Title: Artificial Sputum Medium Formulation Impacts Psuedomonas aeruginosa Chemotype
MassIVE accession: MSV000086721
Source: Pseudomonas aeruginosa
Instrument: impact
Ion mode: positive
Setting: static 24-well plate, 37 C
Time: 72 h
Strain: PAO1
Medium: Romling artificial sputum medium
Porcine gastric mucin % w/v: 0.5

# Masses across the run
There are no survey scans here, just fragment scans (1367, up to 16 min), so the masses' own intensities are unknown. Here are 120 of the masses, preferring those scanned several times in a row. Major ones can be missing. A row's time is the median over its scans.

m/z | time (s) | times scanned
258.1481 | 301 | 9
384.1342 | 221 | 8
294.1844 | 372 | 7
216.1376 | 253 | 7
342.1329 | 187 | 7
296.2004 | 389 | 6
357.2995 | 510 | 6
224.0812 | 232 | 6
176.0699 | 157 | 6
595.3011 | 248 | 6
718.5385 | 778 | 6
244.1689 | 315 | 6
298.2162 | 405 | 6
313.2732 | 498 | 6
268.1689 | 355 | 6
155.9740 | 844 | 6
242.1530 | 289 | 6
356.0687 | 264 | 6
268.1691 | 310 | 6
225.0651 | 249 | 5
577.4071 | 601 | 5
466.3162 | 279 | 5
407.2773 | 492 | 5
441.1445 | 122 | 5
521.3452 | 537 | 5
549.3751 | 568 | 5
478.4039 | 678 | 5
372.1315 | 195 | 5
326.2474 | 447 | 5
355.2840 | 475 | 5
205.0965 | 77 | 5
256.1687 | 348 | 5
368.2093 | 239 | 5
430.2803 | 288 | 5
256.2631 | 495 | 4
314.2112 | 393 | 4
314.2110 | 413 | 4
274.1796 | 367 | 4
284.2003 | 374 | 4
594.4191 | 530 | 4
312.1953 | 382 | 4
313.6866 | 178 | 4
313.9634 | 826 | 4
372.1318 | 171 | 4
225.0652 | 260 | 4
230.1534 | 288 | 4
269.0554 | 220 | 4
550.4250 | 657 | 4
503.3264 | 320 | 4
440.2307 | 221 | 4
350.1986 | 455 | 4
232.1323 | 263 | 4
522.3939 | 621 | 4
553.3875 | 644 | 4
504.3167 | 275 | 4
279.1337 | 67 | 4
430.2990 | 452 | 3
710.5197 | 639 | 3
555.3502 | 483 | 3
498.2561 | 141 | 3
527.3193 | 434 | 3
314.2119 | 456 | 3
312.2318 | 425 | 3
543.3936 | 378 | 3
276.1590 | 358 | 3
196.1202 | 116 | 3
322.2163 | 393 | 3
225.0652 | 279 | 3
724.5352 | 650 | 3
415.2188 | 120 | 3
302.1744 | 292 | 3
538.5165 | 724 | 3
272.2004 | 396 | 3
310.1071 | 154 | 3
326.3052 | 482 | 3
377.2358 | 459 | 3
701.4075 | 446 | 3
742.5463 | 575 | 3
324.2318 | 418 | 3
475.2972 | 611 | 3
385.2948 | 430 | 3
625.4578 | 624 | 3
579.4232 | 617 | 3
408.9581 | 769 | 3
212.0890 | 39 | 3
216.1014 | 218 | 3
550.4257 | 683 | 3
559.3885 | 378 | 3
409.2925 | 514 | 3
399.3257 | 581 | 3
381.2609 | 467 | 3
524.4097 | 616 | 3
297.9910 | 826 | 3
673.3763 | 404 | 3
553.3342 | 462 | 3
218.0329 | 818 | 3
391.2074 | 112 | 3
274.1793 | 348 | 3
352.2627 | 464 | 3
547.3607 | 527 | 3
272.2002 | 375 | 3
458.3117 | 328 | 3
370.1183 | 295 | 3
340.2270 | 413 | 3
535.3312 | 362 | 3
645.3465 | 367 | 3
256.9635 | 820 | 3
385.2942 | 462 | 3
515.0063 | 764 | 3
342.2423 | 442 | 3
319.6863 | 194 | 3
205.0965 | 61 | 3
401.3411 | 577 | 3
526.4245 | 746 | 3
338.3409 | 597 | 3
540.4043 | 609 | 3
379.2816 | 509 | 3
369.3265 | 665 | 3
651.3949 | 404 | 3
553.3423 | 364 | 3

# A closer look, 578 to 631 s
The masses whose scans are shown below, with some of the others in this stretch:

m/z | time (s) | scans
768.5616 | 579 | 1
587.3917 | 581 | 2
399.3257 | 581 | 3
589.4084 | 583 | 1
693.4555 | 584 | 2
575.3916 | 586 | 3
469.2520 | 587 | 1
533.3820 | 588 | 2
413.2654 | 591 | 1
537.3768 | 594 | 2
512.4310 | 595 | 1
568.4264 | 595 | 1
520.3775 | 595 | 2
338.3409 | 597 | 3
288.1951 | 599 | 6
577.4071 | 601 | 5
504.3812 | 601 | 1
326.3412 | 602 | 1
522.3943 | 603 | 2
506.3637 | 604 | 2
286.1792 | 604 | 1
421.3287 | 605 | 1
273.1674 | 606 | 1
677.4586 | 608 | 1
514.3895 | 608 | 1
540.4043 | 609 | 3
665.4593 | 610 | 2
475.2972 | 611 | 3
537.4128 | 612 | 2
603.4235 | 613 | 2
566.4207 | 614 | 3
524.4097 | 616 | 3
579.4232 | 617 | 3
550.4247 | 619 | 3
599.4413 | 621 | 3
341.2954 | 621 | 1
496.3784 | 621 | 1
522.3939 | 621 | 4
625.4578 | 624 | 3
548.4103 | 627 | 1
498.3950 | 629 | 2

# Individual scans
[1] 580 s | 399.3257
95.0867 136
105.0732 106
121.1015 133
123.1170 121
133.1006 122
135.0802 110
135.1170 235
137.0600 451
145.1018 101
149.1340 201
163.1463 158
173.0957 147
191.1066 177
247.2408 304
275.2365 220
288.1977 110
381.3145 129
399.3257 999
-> Composition C27H43O2+; not identified further. Estimated probability 1.00. Likely class: Steroids and steroid derivatives.
Ranked candidates for C27H42O2 [M+H]+:
  CC(C)CCCC(C)C1CCC2C3CCC4=CC(=O)C(O)=CC4(C)C3CCC12C: 9%
  Cholest-4-ene-3,6-dione, (8x,9x,14x)-, CC(C)CCCC(C)C1CCC2C3CC(=O)C4=CC(=O)CCC4(C)C3CCC12C: 5%
  CC(CCCC(C)(C)O)C1CCC2C3CC=C4CC(=O)C=CC4(C)C3CCC12C: 4%
  CC(C)CCCC(C)C1CCC2C3CCC45OC4C(=O)C=CC5(C)C3CCC12C: 4%
  CC(C)CCCC(C)C1CCC2C3CCC4=CC(=O)CC(=O)C4(C)C3CCC12C (in silico): 3%
  other: 75%
Fragment ions:
  399.3257: precursor
  381.3145: C27H41O+
  275.2365: C19H31O+
  247.2408: C18H31+
  191.1066: C12H15O2+
  173.0957: C12H13O+
  145.1018: C11H13+
  137.0600: C8H9O2+
  135.1170: C10H15+
  135.0802: C9H11O+
  133.1006: C10H13+
  123.1170: C9H15+
  121.1015: C9H13+

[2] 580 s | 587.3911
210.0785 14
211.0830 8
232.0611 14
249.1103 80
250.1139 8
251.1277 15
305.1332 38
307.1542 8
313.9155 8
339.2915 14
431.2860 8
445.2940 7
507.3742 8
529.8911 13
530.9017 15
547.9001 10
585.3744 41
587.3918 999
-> Ion formula probably C33H56NaO7+. This scan alone may not settle the call.

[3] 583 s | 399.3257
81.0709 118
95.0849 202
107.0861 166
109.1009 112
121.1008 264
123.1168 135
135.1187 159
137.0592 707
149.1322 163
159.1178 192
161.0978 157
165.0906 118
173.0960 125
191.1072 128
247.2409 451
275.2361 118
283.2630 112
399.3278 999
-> Composition C27H43O2+; not identified further. Estimated probability 1.00.
Ranked candidates for C27H42O2 [M+H]+:
  CC(C)CCCC(C)C1CCC2C3CCC4=CC(=O)C(O)=CC4(C)C3CCC12C: 9%
  Cholest-4-ene-3,6-dione, (8x,9x,14x)-, CC(C)CCCC(C)C1CCC2C3CC(=O)C4=CC(=O)CCC4(C)C3CCC12C: 5%
  CC(CCCC(C)(C)O)C1CCC2C3CC=C4CC(=O)C=CC4(C)C3CCC12C: 4%
  CC(C)CCCC(C)C1CCC2C3CCC45OC4C(=O)C=CC5(C)C3CCC12C: 4%
  CC(C)CCCC(C)C1CCC2C3CCC4=CC(=O)CC(=O)C4(C)C3CCC12C (in silico): 3%
  other: 75%
Fragment ions:
  399.3278: precursor
  283.2630: C18H35O2+
  275.2361: C19H31O+
  247.2409: C18H31+
  191.1072: C12H15O2+
  173.0960: C12H13O+
  165.0906: C10H13O2+
  149.1322: C11H17+
  137.0592: C8H9O2+
  123.1168: C9H15+
  121.1008: C9H13+
  109.1009: C8H13+
  107.0861: C8H11+
  95.0849: C7H11+

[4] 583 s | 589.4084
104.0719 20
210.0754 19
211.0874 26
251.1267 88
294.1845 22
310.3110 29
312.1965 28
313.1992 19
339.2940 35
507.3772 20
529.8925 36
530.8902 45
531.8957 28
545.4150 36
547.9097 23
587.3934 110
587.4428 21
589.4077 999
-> Ion formula probably C35H57O7+. This scan alone may not settle the call.

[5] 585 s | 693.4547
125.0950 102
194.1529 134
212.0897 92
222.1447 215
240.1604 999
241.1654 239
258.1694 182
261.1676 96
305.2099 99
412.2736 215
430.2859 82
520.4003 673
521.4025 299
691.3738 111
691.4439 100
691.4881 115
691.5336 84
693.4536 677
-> Composition C37H66NaO10+; not identified further. This scan alone may not settle the call.

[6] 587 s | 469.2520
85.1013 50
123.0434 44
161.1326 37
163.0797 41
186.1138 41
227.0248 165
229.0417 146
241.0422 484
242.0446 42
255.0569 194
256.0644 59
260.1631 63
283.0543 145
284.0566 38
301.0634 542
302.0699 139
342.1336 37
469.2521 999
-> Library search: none. Formula: undetermined. Fragments with one fitting formula: 161.1326 C12H17+, 85.1013 C6H13+.

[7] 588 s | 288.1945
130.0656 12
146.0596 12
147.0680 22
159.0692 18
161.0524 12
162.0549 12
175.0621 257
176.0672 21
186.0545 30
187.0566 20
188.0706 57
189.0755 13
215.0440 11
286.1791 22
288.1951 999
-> Composition C18H26NO2+; not identified further. Estimated probability 1.00. Likely class: Quinolines and derivatives.
Fragment ions:
  288.1951: precursor
  188.0706: C11H10NO2+
  175.0621: C10H9NO2+•
  162.0549: C9H8NO2+
  146.0596: C9H8NO+
  130.0656: C9H8N+

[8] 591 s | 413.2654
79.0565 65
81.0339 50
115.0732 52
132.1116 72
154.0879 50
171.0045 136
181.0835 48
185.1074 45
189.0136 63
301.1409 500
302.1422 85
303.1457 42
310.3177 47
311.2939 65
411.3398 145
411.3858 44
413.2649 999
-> [M+Na]+ of C24H38O4; a weak lead is Diisooctyl phthalate, CC(C)CCCCCOC(=O)c1ccccc1C(=O)OCCCCCC(C)C or something close to it. Estimated probability 0.58.
Ranked candidates for C24H38O4 [M+Na]+:
  Diisooctyl phthalate, CC(C)CCCCCOC(=O)c1ccccc1C(=O)OCCCCCC(C)C: 34%
  Dioctyl Phthalate, CCCCCCCCOC(=O)c1ccccc1C(=O)OCCCCCCCC: 25%
  CCCCCCC(C)OC(=O)c1ccccc1C(=O)OC(C)CCCCCC: 6%
  other: 35%
Fragment ions:
  413.2649: precursor
  301.1409: C16H22NaO4+
  181.0835: C8H14NaO3+
  81.0339: C5H5O+

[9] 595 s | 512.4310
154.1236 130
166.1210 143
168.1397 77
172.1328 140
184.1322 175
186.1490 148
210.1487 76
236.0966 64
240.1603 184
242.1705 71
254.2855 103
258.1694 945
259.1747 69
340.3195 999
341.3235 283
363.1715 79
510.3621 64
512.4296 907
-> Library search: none. Formula candidates: C30H58NO5+, score 0.52. Assuming C30H58NO5+: fragments: 340.3195 C21H42NO2+, 258.1694 C13H24NO4+, 240.1603 C13H22NO3+, 210.1487 C12H20NO2+, 186.1490 C10H20NO2+, 184.1322 C10H18NO2+, 172.1328 C9H18NO2+.

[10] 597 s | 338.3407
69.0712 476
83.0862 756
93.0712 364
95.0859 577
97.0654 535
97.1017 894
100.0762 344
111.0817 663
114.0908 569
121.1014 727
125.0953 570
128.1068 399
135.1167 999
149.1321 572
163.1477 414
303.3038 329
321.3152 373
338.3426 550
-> Ion C22H44NO+, likely [M+H]+ of C22H43NO; structure open. Estimated probability 0.96.
Fragment ions:
  338.3426: precursor
  321.3152: C22H41O+
  303.3038: C22H39+
  163.1477: C12H19+
  149.1321: C11H17+
  135.1167: C10H15+
  128.1068: C7H14NO+
  125.0953: C8H13O+
  121.1014: C9H13+
  114.0908: C6H12NO+
  100.0762: C5H10NO+
  97.1017: C7H13+
  97.0654: C6H9O+
  95.0859: C7H11+
  83.0862: C6H11+

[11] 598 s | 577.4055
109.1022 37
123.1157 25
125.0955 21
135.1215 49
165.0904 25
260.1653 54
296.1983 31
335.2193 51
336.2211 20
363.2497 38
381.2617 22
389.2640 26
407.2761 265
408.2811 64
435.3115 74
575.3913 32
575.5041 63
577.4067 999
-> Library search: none. Formula: undetermined.

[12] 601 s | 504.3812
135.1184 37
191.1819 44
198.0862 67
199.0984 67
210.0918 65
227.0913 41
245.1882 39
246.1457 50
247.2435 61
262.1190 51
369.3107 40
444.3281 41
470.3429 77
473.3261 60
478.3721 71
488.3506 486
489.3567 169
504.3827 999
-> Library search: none. Formula: undetermined.

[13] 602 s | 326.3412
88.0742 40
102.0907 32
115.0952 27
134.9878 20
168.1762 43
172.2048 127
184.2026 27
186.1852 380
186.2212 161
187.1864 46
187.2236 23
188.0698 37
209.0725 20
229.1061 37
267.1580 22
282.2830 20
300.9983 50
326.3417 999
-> Ion formula probably C21H44NO+. This scan alone may not settle the call. Estimated probability 0.74.
Fragment ions:
  326.3417: precursor
  186.2212: C12H28N+
  186.1852: C11H24NO+
  172.2048: C11H26N+
  102.0907: C5H12NO+

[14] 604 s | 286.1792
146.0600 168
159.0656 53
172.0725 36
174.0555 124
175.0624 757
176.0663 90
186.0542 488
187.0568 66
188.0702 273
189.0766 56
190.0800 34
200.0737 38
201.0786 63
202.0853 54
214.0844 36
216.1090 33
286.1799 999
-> Ion C18H24NO2+, likely [M+H]+ of C18H23NO2; structure open. Estimated probability 0.95. Likely class: Quinolines and derivatives.
Fragment ions:
  286.1799: precursor
  202.0853: C12H12NO2+
  188.0702: C11H10NO2+
  186.0542: C11H8NO2+
  175.0624: C10H9NO2+•
  174.0555: C10H8NO2+
  146.0600: C9H8NO+

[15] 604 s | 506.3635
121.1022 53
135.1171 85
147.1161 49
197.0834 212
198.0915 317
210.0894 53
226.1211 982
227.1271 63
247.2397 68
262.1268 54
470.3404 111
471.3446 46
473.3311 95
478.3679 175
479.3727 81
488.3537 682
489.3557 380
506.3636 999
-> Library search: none. Formula: undetermined. Precursor loses H2O to 488.3537, CO to 478.3679. Fragments with one fitting formula: 147.1161 C11H15+, 135.1171 C10H15+.

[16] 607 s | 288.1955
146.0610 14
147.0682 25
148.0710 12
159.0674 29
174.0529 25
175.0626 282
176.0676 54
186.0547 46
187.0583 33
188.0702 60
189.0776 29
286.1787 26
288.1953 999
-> Composition C18H26NO2+; not identified further. Estimated probability 1.00.
Fragment ions:
  288.1953: precursor
  189.0776: C11H11NO2+•
  188.0702: C11H10NO2+
  175.0626: C10H9NO2+•
  159.0674: C10H9NO+•

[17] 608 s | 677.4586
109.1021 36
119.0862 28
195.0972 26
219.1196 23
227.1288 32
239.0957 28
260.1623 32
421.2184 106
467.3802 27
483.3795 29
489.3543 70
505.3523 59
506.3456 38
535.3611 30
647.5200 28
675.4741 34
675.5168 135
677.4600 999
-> Composition C37H66NaO9+; not identified further. This scan alone may not settle the call. Estimated probability 0.96.
Fragment ions:
  677.4600: precursor
  483.3795: C30H52NaO3+
  421.2184: C21H34NaO7+
  227.1288: C12H19O4+
  119.0862: C9H11+

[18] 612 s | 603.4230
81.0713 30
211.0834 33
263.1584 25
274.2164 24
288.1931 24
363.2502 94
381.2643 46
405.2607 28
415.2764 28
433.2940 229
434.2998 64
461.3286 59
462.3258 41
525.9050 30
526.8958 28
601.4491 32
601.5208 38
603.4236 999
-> Ion formula probably C36H59O7+. This scan alone may not settle the call.

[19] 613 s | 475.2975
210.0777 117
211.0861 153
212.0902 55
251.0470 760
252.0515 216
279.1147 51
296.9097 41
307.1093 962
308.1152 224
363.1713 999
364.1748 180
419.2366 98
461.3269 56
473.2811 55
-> Ion C28H44O4P+, likely [M+H]+ of C28H43O4P; structure open. Estimated probability 0.87. Likely class: Organic phosphoric acids and derivatives.
Fragment ions:
  419.2366: C24H36O4P+
  363.1713: C20H28O4P+
  307.1093: C16H20O4P+
  279.1147: C15H20O3P+
  251.0470: C12H12O4P+

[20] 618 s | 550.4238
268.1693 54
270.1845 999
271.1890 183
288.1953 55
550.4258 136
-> Ion formula probably C36H56NO3+. Estimated probability 0.53.
Ranked candidates for C36H55NO3 [M+H]+:
  CCCCCC=CCC=CCCCCCCCC(=O)OCCCCCCCCCc1cc(=O)c2ccccc2[nH]1 (in silico): 11%
  other: 89%
Fragment ions:
  550.4258: precursor
  288.1953: C18H26NO2+
  270.1845: C18H24NO+
  268.1693: C18H22NO+

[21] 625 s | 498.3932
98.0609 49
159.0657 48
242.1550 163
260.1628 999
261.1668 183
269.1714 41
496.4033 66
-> Ion formula probably C32H52NO3+. This scan alone may not settle the call. Estimated probability 0.79.
Fragment ions:
  260.1628: C16H22NO2+
  242.1550: C16H20NO+
  98.0609: C5H8NO+

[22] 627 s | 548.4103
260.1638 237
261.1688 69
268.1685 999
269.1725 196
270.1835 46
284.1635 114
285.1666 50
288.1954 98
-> Ion formula probably C36H54NO3+. Estimated probability 0.50.
Fragment ions:
  288.1954: C18H26NO2+
  284.1635: C18H22NO2+
  270.1835: C18H24NO+
  268.1685: C18H22NO+
  260.1638: C16H22NO2+

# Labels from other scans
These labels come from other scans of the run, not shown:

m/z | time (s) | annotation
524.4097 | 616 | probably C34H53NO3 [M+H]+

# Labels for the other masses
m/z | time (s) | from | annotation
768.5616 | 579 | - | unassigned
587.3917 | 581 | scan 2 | tentatively C33H56NaO7+
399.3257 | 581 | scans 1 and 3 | C27H43O2+
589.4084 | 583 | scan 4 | tentatively C35H57O7+
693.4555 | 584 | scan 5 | probably C37H66NaO10+
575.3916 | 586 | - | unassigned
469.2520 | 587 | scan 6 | unassigned
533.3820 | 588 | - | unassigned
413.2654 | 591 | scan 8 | tentatively Diisooctyl phthalate or an isomer, C24H38O4 [M+Na]+, usually a lab contaminant
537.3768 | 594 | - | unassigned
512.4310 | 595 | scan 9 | unassigned
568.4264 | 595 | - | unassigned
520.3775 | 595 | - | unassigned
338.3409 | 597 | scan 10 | probably C22H43NO [M+H]+
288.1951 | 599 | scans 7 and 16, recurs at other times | C18H26NO2+ (perhaps background, or a peak's tail)
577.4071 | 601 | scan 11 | unassigned
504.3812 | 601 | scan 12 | unassigned
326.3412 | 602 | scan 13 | tentatively C21H44NO+
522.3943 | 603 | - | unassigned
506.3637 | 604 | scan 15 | unassigned
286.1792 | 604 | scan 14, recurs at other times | probably C18H23NO2 [M+H]+ (perhaps background, or a peak's tail)
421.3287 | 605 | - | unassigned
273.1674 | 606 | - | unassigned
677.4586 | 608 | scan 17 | probably C37H66NaO9+
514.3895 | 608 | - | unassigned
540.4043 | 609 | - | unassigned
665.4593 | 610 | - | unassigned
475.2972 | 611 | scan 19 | probably C28H43O4P [M+H]+
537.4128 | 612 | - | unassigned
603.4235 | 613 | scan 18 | tentatively C36H59O7+
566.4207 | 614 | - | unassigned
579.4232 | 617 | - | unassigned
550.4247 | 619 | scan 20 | tentatively C36H56NO3+
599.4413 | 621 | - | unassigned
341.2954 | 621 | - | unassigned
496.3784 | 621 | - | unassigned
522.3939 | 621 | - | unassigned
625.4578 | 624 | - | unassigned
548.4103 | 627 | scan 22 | tentatively C36H54NO3+
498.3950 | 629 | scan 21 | tentatively C32H52NO3+